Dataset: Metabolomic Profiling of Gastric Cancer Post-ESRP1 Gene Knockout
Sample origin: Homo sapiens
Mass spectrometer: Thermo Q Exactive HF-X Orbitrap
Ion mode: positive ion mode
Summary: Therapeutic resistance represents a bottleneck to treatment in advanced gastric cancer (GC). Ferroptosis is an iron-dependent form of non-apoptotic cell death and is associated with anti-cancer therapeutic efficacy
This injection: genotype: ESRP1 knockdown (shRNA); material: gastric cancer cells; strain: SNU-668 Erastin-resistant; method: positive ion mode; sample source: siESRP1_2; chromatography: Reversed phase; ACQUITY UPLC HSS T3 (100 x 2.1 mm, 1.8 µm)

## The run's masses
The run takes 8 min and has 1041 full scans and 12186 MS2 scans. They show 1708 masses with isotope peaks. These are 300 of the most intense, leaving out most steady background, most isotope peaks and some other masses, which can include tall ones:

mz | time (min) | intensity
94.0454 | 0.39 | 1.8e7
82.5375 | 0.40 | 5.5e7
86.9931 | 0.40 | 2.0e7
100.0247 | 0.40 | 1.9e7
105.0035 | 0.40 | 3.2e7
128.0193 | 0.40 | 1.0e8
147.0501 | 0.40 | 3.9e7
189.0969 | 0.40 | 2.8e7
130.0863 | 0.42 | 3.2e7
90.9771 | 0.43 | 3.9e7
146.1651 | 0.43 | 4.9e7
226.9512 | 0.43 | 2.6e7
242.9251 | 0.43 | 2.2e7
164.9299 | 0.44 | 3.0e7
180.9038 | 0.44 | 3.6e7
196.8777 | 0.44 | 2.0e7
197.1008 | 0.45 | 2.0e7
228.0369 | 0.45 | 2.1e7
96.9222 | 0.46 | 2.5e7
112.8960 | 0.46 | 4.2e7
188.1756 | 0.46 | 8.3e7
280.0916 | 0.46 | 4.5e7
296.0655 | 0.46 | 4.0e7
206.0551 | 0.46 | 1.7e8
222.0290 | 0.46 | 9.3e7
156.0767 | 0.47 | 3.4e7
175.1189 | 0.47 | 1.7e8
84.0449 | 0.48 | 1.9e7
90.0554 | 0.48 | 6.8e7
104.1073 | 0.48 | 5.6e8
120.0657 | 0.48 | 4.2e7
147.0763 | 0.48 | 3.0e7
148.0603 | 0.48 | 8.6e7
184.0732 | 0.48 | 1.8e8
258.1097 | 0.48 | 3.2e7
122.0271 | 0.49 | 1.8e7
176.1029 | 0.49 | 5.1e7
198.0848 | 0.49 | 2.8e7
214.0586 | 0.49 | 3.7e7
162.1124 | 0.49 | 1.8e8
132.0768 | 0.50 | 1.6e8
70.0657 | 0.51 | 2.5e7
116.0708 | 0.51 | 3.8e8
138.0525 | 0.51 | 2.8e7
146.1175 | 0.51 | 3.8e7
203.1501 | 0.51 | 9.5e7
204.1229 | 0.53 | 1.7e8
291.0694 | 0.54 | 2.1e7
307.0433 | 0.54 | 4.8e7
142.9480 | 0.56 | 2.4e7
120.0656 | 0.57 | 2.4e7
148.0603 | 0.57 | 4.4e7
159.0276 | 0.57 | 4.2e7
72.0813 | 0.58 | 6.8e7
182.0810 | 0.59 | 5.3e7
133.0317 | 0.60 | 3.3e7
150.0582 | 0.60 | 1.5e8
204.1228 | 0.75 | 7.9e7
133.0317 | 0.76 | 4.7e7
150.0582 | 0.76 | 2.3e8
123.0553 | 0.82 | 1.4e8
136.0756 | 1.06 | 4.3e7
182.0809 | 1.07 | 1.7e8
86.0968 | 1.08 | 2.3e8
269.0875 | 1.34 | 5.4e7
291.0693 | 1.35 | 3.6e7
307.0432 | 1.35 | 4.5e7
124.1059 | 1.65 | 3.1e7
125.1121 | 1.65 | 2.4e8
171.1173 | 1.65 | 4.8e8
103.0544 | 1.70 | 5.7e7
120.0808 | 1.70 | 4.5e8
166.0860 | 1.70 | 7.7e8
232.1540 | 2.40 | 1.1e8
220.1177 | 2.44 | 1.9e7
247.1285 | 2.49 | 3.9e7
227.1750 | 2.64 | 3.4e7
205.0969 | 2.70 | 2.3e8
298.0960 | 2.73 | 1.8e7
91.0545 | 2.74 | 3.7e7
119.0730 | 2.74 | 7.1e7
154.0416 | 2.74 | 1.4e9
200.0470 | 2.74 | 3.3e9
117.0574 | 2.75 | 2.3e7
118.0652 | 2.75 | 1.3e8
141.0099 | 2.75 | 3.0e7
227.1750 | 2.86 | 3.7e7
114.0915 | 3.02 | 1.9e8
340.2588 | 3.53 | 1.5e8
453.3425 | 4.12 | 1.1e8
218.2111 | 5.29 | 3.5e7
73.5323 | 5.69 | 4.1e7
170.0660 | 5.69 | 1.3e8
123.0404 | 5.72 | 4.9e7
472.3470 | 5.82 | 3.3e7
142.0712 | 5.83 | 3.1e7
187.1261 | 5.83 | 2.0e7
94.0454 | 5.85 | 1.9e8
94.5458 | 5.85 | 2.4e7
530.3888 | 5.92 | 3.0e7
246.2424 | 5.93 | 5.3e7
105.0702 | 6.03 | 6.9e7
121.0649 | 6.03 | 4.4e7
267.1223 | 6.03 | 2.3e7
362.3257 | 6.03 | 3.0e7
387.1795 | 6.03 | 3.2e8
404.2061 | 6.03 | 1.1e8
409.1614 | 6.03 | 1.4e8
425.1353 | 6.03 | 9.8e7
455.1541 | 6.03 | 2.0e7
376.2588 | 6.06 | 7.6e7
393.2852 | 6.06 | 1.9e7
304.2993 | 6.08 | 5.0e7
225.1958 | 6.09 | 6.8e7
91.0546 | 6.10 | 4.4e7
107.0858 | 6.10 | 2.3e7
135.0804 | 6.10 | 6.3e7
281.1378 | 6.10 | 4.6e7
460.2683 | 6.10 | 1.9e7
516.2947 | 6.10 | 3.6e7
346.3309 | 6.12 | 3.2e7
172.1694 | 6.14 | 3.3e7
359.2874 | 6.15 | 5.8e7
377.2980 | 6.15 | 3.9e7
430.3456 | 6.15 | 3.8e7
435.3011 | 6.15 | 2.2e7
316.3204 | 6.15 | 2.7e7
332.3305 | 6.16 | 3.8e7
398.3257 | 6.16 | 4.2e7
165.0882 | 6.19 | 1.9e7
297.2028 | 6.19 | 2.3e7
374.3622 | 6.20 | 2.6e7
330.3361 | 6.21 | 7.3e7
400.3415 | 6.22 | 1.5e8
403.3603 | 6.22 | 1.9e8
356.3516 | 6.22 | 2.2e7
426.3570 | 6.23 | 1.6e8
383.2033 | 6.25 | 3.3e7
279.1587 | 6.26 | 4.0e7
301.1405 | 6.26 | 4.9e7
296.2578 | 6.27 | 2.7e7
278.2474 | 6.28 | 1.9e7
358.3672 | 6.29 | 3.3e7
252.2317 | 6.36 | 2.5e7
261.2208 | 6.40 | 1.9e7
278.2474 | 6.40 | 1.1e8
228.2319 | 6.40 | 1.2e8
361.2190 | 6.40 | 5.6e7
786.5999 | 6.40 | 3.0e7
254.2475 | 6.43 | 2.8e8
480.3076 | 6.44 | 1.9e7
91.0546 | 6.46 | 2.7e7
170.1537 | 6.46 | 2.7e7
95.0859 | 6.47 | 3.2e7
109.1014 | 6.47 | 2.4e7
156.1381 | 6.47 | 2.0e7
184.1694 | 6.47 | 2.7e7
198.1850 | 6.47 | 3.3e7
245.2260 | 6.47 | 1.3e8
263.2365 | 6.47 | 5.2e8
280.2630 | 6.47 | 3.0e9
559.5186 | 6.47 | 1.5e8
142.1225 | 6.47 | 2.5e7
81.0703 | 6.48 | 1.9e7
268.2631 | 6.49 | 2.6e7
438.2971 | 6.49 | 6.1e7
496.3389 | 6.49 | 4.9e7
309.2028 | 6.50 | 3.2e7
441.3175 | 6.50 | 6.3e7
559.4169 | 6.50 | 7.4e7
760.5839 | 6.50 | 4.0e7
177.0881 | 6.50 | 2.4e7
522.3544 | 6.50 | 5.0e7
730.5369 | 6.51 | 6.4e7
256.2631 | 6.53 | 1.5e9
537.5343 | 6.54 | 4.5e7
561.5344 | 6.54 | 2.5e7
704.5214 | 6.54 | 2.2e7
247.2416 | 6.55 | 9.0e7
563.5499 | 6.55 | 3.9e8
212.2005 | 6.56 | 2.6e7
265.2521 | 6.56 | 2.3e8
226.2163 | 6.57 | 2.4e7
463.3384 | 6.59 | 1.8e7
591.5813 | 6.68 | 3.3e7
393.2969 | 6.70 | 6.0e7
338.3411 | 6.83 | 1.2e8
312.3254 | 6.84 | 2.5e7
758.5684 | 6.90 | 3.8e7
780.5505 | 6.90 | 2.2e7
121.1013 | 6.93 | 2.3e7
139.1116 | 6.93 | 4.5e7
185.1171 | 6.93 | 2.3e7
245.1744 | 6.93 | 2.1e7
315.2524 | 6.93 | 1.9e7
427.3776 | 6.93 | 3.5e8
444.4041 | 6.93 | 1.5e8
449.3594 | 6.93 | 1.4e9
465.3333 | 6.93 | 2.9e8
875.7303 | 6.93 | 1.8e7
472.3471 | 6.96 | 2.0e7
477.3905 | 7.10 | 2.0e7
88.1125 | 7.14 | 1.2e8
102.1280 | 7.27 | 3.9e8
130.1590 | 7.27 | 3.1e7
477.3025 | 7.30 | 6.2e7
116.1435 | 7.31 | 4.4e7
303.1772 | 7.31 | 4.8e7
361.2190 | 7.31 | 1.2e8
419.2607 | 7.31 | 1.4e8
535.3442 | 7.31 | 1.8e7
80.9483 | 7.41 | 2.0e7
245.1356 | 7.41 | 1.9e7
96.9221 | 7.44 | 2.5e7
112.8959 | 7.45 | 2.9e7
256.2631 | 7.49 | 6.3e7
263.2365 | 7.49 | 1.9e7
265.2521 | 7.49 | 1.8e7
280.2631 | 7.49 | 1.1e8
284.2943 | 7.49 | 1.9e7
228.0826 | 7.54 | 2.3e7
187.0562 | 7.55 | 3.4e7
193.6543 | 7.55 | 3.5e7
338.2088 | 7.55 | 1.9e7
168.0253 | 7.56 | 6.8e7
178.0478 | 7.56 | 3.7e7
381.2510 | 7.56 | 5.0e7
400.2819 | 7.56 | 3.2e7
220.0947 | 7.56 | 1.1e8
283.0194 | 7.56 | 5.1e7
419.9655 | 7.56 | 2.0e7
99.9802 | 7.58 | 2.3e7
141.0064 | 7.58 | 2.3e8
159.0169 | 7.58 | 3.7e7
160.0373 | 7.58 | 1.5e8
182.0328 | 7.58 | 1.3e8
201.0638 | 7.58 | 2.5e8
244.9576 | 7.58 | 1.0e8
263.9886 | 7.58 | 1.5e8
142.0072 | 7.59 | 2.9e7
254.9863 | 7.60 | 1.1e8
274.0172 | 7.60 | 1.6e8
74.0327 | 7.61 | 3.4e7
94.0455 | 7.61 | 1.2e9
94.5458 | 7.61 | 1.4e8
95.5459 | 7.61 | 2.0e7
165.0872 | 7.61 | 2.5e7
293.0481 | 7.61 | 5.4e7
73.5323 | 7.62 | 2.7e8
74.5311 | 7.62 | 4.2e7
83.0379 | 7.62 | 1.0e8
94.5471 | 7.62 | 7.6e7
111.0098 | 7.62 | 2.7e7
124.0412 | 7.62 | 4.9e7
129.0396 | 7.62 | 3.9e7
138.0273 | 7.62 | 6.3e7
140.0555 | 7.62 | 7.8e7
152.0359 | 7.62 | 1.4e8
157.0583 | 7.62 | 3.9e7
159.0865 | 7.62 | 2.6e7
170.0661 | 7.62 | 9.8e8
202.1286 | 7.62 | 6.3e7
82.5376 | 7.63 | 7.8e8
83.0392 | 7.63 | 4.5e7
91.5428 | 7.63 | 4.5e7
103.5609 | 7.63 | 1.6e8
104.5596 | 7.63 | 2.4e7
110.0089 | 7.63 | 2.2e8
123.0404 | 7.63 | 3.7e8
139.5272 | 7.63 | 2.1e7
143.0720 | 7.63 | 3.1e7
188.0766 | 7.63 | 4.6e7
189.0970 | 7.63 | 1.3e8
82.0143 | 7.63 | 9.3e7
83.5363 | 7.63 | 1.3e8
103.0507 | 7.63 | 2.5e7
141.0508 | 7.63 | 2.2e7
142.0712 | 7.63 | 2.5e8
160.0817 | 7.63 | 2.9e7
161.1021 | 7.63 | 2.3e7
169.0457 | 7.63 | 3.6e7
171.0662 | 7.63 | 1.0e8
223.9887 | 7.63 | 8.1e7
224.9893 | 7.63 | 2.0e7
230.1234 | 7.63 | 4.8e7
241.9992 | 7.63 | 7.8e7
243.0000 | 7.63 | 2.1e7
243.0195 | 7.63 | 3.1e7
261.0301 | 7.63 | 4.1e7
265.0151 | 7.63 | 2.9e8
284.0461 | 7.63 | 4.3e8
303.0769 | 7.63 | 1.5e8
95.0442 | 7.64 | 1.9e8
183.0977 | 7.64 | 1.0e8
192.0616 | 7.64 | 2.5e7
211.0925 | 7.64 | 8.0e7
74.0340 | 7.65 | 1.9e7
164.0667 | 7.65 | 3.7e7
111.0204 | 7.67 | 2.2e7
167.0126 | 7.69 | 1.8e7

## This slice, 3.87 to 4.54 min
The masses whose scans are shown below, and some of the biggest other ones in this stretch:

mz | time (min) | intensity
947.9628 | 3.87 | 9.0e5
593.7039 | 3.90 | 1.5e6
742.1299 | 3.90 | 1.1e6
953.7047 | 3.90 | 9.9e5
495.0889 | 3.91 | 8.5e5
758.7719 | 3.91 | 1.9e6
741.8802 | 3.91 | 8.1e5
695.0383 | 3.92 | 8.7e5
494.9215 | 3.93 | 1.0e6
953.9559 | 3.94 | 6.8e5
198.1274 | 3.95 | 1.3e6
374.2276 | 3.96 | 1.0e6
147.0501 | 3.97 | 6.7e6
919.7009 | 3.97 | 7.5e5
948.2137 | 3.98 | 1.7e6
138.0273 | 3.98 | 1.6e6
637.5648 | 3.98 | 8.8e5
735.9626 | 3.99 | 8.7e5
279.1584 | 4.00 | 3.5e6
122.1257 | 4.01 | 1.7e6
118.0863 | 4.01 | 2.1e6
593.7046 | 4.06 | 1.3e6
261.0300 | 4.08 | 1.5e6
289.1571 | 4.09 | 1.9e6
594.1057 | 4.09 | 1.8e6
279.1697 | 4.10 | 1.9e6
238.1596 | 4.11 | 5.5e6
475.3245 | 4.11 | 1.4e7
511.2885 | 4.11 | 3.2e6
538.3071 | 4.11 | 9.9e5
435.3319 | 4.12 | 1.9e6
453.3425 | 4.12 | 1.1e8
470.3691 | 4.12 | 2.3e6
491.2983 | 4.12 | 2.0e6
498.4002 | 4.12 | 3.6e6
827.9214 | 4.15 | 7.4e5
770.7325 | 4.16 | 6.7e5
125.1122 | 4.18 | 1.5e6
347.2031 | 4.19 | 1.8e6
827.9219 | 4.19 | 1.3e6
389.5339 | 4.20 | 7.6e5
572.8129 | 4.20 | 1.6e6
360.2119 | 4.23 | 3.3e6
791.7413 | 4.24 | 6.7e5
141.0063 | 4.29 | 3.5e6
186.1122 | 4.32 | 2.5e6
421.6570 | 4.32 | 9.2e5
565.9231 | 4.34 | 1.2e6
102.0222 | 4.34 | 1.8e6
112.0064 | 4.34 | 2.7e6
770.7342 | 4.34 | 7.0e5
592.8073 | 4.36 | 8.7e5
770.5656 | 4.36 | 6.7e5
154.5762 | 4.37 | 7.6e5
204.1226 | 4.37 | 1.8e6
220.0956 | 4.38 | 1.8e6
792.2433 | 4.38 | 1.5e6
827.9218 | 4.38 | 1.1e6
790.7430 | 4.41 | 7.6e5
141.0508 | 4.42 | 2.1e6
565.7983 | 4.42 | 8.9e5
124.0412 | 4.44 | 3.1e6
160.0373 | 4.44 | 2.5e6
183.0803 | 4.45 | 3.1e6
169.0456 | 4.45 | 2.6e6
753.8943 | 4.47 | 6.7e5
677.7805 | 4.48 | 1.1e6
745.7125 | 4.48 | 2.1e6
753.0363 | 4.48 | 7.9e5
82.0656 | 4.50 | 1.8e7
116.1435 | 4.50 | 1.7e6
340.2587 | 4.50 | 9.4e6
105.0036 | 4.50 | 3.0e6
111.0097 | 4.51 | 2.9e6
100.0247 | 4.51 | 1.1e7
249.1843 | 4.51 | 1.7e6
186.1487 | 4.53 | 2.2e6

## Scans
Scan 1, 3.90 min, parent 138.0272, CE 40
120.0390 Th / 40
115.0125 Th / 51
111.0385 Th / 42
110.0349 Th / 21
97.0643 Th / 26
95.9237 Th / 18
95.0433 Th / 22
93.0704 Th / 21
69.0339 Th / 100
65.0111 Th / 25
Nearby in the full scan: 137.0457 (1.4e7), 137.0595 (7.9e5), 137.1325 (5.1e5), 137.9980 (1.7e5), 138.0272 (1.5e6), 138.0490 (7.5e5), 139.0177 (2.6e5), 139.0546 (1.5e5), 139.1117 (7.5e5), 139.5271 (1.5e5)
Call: By mass alone: 69.0339 C4H5O+. No confident formula. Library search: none.

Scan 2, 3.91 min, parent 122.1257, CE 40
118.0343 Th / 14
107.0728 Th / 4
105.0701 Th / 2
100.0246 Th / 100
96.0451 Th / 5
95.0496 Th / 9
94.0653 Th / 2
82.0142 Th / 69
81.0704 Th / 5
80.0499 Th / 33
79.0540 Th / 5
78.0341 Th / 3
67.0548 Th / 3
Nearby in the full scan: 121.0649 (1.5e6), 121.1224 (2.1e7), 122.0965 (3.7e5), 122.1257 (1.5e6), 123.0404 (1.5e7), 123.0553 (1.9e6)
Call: No confident formula. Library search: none.

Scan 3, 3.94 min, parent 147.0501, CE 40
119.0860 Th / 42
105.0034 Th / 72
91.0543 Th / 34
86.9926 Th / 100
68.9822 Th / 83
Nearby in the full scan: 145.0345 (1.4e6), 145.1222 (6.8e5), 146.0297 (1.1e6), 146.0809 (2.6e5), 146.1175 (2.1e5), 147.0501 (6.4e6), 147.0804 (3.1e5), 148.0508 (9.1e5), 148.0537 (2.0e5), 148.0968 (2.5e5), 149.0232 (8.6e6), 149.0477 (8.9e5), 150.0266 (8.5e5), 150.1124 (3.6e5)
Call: Probably not a sample metabolite as such: magnesium adduct ion, MgC4H11O4+. (p = 0.61)

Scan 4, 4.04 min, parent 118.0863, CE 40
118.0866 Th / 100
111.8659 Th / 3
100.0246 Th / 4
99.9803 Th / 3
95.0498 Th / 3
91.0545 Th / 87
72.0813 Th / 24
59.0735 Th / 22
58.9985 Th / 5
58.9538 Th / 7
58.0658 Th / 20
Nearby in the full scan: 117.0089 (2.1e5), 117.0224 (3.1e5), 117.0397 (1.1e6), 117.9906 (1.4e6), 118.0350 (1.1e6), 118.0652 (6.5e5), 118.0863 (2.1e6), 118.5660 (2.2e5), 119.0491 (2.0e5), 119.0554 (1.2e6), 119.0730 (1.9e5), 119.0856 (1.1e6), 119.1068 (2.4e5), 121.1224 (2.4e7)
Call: Ion formula C5H12NO2+; adduct and structure open. The spectrum may be mixed.

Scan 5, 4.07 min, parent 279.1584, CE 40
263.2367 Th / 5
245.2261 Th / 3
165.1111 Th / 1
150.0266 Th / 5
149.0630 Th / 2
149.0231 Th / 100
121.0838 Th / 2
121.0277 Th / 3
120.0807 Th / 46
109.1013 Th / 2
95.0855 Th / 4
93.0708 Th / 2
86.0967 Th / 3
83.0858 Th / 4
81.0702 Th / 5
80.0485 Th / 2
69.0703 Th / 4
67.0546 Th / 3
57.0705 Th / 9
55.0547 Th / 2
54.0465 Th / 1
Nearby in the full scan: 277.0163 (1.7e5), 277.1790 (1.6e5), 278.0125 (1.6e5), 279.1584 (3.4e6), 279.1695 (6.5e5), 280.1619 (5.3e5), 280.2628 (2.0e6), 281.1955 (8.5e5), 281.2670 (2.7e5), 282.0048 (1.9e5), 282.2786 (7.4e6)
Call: By mass alone: 120.0807 C8H10N+, 57.0705 C4H9+. Commonly read as 120.0807 (phenylalanine immonium), though other structures fit. No confident formula. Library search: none.

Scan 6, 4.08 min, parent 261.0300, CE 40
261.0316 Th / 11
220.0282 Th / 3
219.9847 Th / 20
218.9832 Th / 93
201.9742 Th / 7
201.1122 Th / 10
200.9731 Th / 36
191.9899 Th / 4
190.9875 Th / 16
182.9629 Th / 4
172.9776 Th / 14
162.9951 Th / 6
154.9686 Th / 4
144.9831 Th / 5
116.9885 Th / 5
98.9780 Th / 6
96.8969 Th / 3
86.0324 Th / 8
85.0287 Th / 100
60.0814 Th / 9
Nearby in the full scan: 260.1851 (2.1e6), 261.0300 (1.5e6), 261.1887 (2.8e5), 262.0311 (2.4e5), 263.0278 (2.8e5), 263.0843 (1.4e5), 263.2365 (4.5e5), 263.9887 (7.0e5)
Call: Likely inorganic or metal-containing ion. (p = 0.80)

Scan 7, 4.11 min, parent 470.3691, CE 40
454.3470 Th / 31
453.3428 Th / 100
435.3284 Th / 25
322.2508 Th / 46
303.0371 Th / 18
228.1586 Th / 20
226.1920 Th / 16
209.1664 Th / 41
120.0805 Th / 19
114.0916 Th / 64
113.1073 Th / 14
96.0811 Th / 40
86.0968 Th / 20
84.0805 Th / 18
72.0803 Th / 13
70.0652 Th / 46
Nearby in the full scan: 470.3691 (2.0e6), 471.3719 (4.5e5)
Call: Tentative composition C24H48N5O4+. (p = 0.54).
Peak assignments:
453.3428 C24H45N4O4+ (NH3 lost)
322.2508 C20H34O3+•
226.1920 C12H24N3O+
120.0805 C8H10N+
114.0916 C6H12NO+
113.1073 C6H13N2+
96.0811 C6H10N+
86.0968 C5H12N+
84.0805 C5H10N+
72.0803 C4H10N+
70.0652 C4H8N+
Candidates for C24H44N4O4 [M+NH4]+, with the chance of each:
O=C1CCCCCNC(=O)CCCCCNC(=O)CCCCCNC(=O)CCCCCN1, p=0.33
other, p=0.67

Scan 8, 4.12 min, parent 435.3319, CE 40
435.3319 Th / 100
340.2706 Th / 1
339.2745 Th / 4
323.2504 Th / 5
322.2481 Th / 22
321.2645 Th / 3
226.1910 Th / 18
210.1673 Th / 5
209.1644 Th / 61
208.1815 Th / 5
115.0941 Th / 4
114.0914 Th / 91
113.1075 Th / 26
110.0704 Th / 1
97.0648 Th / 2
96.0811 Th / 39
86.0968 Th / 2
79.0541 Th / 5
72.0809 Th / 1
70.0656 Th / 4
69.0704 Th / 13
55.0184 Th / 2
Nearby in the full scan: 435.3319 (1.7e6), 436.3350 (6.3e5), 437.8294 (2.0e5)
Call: Comes out with scan 7, and together they fit one molecule, C24H44N4O4, as [M+NH4]+ there and [M+H-H2O]+ here. That would make the ion C24H43N4O3+.
Peak assignments:
435.3319 C24H43N4O3+ (precursor)
226.1910 C12H24N3O+
209.1644 C12H21N2O+
208.1815 C12H22N3+
114.0914 C6H12NO+
113.1075 C6H13N2+
96.0811 C6H10N+
79.0541 C6H7+
70.0656 C4H8N+
69.0704 C5H9+

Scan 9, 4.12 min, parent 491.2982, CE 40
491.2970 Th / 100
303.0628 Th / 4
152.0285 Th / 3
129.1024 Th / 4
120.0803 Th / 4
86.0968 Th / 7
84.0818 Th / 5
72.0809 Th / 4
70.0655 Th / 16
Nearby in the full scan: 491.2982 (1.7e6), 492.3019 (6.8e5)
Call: Elutes with scan 7, and the two masses fit one molecule, C24H44N4O4, as [M+NH4]+ there and [M+K]+ here. From this scan alone: By mass alone: 129.1024 C6H13N2O+, 86.0968 C5H12N+, 72.0809 C4H10N+, 70.0655 C4H8N+. Commonly read as 86.0968 (leucine or isoleucine immonium), 70.0655 (proline immonium), though other structures fit. No confident formula. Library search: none.

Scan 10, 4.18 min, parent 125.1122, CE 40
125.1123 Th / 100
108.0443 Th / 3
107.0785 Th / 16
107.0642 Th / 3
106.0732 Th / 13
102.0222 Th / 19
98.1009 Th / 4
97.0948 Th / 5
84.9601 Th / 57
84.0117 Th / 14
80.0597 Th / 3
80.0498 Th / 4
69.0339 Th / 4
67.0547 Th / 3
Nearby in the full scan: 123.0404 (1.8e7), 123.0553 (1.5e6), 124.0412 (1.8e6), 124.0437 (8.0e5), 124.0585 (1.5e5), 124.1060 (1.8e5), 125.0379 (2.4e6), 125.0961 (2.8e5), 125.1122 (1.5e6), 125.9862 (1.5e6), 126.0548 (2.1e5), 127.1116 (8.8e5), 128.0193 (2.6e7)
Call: No confident formula. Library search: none. The spectrum may be mixed.

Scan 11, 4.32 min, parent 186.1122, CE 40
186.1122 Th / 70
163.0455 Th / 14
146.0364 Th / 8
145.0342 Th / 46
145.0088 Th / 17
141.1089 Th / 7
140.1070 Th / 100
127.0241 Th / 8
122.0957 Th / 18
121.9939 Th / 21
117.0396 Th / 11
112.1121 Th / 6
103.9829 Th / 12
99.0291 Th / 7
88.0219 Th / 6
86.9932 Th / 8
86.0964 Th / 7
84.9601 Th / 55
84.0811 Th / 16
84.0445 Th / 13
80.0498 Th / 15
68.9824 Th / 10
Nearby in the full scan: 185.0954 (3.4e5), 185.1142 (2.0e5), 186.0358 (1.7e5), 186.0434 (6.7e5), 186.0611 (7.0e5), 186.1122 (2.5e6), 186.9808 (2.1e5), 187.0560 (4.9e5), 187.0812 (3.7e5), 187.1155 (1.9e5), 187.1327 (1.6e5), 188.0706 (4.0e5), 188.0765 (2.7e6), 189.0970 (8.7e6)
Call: C9H16NO3+; most likely C9H15NO3 as [M+H]+. No structure assigned.

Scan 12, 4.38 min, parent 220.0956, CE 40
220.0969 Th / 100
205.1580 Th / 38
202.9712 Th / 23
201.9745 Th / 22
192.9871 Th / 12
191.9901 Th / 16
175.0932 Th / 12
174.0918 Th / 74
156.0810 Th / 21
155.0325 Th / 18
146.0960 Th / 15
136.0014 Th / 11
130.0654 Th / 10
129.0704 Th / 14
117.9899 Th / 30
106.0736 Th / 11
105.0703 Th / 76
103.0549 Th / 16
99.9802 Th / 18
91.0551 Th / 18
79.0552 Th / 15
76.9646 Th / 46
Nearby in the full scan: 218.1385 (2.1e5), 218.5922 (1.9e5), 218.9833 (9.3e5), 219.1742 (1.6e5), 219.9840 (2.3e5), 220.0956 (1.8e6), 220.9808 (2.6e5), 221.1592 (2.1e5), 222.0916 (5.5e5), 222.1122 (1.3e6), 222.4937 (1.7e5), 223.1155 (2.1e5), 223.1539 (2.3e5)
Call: Tentative composition C12H14NO3+. The call may need more than this one scan.

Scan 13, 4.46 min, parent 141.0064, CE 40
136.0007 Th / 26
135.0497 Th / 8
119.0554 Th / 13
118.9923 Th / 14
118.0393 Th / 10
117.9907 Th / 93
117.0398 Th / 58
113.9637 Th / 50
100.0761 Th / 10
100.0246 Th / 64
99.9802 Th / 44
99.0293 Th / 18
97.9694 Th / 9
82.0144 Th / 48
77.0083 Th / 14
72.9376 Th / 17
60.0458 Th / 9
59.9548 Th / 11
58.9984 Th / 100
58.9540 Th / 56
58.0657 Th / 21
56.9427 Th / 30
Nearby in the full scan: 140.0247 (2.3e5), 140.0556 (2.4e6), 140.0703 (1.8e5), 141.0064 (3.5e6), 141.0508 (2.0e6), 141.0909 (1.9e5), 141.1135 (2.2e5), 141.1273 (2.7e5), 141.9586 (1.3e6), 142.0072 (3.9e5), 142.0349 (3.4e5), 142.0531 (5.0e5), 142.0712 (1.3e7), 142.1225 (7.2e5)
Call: Probably not a sample metabolite as such: magnesium adduct ion, MgC4H6N2Cl+. (p = 0.73)

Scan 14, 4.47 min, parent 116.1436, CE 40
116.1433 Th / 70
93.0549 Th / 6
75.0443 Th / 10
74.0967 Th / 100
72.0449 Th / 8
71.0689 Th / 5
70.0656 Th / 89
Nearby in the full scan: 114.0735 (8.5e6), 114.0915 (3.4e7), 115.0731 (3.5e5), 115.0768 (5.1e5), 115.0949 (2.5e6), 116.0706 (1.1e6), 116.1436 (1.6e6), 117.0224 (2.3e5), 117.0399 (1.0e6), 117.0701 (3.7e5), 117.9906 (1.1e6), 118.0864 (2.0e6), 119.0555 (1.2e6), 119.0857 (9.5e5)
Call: C7H18N+; most likely C7H17N as [M+H]+. No structure assigned. (p = 0.88). Class: Organonitrogen compounds.
Peak assignments:
116.1433 C7H18N+ (precursor)
74.0967 C4H12N+ (C3H6 lost)

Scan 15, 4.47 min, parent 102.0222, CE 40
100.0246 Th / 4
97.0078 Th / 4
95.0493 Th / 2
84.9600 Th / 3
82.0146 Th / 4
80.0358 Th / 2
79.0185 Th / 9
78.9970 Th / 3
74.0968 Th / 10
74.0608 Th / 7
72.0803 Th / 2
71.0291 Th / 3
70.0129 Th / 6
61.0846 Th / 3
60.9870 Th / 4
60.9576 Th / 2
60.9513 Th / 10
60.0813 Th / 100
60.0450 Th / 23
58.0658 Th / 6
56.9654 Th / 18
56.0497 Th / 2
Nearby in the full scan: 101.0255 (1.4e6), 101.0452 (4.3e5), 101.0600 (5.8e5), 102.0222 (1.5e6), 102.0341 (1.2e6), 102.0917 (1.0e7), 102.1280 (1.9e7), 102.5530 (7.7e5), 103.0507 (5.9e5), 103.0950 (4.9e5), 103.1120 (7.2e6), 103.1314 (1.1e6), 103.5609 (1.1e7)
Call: No confident formula. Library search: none. The spectrum may be mixed.

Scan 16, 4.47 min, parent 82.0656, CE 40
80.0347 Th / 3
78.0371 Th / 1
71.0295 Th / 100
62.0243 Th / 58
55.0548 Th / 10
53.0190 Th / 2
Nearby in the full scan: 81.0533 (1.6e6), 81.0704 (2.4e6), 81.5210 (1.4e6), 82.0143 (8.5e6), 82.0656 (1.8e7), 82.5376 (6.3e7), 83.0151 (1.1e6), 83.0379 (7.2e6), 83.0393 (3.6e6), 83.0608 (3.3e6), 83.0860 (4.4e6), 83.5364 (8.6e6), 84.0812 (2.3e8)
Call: By mass alone: 55.0548 C4H7+. No confident formula. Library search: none. The spectrum may be mixed.

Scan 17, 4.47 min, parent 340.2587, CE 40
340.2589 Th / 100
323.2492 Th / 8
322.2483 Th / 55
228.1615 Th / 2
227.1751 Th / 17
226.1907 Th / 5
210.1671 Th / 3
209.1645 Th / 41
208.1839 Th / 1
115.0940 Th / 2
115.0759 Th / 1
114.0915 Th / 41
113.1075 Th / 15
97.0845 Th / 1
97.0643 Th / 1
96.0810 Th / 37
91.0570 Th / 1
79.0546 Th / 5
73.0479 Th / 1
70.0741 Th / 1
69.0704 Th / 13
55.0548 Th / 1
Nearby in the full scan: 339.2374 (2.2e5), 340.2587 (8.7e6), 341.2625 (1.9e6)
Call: [M+H]+ of C18H33N3O3, probably O=C1CCCCCNC(=O)CCCCCNC(=O)CCCCCN1. (p = 0.75). Class: Lactams.
Peak assignments:
340.2589 C18H34N3O3+ (precursor)
322.2483 C18H32N3O2+ (H2O lost)
227.1751 C12H23N2O2+
226.1907 C12H24N3O+
209.1645 C12H21N2O+
114.0915 C6H12NO+
113.1075 C6H13N2+
96.0810 C6H10N+
79.0546 C6H7+
69.0704 C5H9+
Candidates for C18H33N3O3 [M+H]+, with the chance of each:
O=C1CCCCCNC(=O)CCCCCNC(=O)CCCCCN1, p=0.75
other, p=0.25

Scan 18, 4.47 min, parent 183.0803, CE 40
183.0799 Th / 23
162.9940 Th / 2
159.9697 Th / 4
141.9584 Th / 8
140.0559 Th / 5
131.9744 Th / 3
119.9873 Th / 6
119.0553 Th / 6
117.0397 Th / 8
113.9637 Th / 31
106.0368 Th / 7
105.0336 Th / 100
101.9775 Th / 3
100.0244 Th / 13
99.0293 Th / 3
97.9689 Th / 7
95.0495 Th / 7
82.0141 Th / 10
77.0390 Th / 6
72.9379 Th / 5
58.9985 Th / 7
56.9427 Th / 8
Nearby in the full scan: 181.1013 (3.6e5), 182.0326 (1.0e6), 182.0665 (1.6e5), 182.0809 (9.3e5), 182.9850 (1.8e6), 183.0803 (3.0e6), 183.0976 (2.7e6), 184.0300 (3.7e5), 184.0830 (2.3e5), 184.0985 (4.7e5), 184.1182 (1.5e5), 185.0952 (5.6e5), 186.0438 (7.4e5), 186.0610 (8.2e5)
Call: [M+H]+ of C13H10O, probably Benzophenone, O=C(c1ccccc1)c1ccccc1. (p = 0.79) Class: Benzene and substituted derivatives. The spectrum may be mixed.
Peak assignments:
183.0799 C13H11O+ (precursor)
105.0336 C7H5O+ benzoyl
95.0495 C6H7O+ (C7H4 lost)
77.0390 C6H5+ phenyl
Candidates for C13H10O [M+H]+, with the chance of each:
Benzophenone, O=C(c1ccccc1)c1ccccc1, p=0.79
other, p=0.21

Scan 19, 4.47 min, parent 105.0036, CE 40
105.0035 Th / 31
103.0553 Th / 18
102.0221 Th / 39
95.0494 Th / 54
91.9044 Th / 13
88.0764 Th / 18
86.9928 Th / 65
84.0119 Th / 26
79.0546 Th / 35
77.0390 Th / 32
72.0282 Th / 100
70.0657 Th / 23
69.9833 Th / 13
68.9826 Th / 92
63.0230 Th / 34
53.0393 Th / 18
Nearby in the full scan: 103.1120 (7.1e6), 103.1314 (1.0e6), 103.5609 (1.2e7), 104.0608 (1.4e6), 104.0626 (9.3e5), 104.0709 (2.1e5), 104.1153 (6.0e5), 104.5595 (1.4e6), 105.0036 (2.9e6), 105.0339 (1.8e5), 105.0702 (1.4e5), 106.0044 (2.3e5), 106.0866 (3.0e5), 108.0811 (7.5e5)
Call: Precursor loses H2O to 86.9928, 2 H2O to 68.9826. No confident formula. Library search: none.

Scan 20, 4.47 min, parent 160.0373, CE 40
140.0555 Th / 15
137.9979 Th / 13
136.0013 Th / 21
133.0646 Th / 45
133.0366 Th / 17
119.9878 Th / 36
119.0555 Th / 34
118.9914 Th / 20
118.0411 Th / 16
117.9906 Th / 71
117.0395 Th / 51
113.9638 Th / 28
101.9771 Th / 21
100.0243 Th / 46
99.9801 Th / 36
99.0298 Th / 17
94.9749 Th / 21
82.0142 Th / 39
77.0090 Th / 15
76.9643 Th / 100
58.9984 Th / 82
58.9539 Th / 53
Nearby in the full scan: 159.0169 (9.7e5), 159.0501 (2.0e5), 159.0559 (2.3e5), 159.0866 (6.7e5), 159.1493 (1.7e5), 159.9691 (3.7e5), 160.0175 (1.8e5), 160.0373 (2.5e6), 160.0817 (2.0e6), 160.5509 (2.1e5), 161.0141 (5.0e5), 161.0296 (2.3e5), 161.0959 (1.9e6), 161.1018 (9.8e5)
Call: Precursor loses C3H6 to 117.9906. No confident formula. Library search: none. The spectrum may be mixed.

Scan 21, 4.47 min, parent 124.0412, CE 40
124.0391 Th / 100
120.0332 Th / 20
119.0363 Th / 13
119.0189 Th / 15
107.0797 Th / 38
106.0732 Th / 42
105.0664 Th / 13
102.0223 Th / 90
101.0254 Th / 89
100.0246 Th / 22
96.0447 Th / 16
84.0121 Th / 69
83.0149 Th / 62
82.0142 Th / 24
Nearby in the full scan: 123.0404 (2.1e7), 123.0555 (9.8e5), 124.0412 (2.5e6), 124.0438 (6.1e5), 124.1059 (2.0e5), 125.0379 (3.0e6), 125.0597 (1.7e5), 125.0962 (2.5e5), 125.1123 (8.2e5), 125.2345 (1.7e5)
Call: By mass alone: 96.0447 C5H6NO+. No confident formula. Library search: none.

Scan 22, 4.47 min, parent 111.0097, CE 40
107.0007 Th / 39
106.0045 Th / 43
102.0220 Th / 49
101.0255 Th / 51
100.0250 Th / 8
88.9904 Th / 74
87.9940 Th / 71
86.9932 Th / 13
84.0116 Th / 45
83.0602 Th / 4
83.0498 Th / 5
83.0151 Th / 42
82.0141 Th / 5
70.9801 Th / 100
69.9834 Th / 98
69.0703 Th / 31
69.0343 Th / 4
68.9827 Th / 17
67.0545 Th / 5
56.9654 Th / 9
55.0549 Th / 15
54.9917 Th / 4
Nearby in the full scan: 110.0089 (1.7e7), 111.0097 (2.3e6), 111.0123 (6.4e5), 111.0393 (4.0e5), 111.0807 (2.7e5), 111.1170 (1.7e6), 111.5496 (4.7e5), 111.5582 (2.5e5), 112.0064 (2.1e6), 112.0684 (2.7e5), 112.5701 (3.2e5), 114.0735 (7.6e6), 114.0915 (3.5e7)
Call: Precursor loses CO to 83.0151. No confident formula. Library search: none. The spectrum may be mixed.

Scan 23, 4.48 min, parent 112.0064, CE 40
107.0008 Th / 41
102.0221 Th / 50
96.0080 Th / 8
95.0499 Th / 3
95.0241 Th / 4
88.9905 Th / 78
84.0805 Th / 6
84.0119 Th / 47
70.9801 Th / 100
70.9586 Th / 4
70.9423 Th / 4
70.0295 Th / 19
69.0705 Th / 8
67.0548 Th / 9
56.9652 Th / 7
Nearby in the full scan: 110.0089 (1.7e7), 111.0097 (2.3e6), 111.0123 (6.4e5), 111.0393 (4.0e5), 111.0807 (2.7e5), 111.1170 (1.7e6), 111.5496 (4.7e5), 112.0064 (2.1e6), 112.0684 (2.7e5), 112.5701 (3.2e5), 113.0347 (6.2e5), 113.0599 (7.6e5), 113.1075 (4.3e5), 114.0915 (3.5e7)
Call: Probably not a sample metabolite as such: calcium adduct ion, CaC3H6NO+. (p = 0.65)

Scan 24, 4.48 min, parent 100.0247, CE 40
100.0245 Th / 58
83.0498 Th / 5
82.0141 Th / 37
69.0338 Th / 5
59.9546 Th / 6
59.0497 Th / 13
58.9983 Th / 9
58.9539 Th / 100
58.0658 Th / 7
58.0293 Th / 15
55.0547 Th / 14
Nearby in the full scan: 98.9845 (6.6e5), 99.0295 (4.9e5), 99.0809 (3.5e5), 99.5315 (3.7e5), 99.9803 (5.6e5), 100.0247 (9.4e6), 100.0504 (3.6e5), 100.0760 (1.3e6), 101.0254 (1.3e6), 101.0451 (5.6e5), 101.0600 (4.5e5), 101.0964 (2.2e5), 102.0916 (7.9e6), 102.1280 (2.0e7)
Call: Precursor loses H2O to 82.0141. No confident formula. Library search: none.

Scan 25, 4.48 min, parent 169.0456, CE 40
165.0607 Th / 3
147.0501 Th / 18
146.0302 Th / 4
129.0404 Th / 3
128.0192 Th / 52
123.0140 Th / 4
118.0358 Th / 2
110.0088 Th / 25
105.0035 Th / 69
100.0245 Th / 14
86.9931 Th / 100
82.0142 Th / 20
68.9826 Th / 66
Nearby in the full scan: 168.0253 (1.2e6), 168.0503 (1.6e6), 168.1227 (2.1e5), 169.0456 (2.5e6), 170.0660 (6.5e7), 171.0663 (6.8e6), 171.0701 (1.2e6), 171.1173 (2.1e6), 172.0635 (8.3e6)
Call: Probably not a sample metabolite as such: magnesium adduct ion, MgC5H9N2O3+. (p = 0.87)

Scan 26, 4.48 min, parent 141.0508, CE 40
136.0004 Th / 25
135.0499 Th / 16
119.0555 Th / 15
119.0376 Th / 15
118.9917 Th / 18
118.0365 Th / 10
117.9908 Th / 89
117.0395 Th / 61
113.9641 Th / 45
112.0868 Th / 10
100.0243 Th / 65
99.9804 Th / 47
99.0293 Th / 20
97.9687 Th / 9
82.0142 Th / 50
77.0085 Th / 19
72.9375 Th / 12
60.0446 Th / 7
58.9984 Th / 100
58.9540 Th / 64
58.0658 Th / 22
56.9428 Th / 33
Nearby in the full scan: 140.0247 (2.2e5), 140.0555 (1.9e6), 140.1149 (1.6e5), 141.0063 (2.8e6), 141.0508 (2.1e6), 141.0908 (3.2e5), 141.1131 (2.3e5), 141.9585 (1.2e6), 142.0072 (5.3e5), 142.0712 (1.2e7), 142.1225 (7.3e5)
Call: Probably not a sample metabolite as such: magnesium adduct ion, MgC4H9N2O2+. (p = 0.75) The spectrum may be mixed.

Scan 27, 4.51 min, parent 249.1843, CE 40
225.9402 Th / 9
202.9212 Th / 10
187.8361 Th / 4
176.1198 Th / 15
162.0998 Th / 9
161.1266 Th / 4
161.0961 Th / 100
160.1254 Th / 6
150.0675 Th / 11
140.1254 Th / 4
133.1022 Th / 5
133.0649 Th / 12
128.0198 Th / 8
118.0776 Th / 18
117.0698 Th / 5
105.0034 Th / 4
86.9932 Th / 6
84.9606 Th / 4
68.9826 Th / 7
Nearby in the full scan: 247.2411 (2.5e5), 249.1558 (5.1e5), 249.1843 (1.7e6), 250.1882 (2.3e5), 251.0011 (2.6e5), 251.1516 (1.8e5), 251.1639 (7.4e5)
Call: C16H25O2+; most likely C16H24O2 as [M+H]+. No structure assigned. (p = 0.74).
Peak assignments:
176.1198 C12H16O+•
161.0961 C11H13O+ (C5H12O lost)
150.0675 C9H10O2+•
133.1022 C10H13+
133.0649 C9H9O+
118.0776 C9H10+•
117.0698 C9H9+

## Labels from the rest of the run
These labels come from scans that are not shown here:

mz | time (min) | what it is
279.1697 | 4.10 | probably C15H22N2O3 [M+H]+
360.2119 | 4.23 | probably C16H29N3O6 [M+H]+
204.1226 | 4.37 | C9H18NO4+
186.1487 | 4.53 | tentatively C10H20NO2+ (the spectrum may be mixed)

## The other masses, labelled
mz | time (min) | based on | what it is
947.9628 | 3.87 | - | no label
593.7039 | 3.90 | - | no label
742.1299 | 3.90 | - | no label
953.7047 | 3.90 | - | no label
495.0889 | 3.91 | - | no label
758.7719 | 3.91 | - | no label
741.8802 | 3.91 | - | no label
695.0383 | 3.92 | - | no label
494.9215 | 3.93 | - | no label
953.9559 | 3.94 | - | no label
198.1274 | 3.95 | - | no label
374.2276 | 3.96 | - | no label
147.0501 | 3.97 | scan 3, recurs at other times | probably a magnesium adduct ion (perhaps background, or a peak's tail)
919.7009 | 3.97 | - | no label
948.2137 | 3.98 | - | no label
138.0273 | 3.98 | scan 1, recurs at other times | no label (perhaps background, or a peak's tail)
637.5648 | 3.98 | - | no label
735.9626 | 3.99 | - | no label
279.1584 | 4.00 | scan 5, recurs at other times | no label (perhaps background, or a peak's tail)
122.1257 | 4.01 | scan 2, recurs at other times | no label (perhaps background, or a peak's tail)
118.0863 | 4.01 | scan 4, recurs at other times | probably C5H12NO2+ (the spectrum may be mixed) (perhaps background, or a peak's tail)
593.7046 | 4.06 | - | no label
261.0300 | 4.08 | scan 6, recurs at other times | probably an inorganic or metal-containing ion (perhaps background, or a peak's tail)
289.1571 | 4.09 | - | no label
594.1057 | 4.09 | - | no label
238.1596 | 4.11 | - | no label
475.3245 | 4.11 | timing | probably [M+Na]+ of the molecule that gives 470.3691 (tentatively C24H44N4O4)
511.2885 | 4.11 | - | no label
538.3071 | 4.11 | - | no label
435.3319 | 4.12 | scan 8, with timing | probably [M+H-H2O]+ of the molecule that gives 470.3691 (tentatively C24H44N4O4)
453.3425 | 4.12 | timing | probably [M+H]+ of the molecule that gives 470.3691 (tentatively C24H44N4O4)
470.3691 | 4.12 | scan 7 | tentatively C24H48N5O4+, which with 453.3425, 475.3245, 491.2983 and 435.3319 fits [M+NH4]+ of C24H44N4O4
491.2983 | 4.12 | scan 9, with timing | probably [M+K]+ of the molecule that gives 470.3691 (tentatively C24H44N4O4)
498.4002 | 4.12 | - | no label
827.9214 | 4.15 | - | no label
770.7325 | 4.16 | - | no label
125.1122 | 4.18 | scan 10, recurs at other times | no label (perhaps background, or a peak's tail)
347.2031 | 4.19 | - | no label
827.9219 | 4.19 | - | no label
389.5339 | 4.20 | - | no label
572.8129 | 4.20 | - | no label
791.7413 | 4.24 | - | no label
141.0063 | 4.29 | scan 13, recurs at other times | probably a magnesium adduct ion (perhaps background, or a peak's tail)
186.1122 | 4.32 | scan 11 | probably C9H15NO3 [M+H]+
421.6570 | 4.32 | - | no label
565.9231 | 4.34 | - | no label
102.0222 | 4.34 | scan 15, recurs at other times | no label (perhaps background, or a peak's tail)
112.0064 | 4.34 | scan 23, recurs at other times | probably a calcium adduct ion (perhaps background, or a peak's tail)
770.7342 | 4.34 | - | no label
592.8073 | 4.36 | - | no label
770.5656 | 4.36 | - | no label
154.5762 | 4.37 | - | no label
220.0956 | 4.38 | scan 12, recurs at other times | tentatively C12H14NO3+ (perhaps background, or a peak's tail)
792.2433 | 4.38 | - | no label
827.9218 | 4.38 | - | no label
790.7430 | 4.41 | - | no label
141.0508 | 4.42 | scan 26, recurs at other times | probably a magnesium adduct ion (perhaps background, or a peak's tail)
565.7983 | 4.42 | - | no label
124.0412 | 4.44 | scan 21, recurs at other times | no label (perhaps background, or a peak's tail)
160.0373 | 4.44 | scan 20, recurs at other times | no label (perhaps background, or a peak's tail)
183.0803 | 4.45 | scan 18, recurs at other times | likely Benzophenone, C13H10O [M+H]+ (the spectrum may be mixed), usually a lab contaminant (perhaps background, or a peak's tail)
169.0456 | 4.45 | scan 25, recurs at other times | probably a magnesium adduct ion (perhaps background, or a peak's tail)
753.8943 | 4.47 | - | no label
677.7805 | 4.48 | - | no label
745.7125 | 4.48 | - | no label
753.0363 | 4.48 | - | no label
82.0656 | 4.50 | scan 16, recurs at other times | no label (perhaps background, or a peak's tail)
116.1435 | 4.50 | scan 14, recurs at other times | probably C7H17N [M+H]+ (perhaps background, or a peak's tail)
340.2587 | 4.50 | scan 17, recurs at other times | likely O=C1CCCCCNC(=O)CCCCCNC(=O)CCCCCN1, C18H33N3O3 [M+H]+, usually a lab contaminant (perhaps background, or a peak's tail)
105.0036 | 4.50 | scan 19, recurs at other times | no label (perhaps background, or a peak's tail)
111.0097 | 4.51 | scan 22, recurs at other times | no label (perhaps background, or a peak's tail)
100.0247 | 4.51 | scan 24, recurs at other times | no label (perhaps background, or a peak's tail)
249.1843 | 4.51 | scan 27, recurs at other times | probably C16H24O2 [M+H]+ (perhaps background, or a peak's tail)

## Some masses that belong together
- At 4.12 min, 5 masses probably come from one molecule, C24H44N4O4: 470.3691 [M+NH4]+, 453.3425 [M+H]+, 475.3245 [M+Na]+, 491.2983 [M+K]+ and 435.3319 [M+H-H2O]+.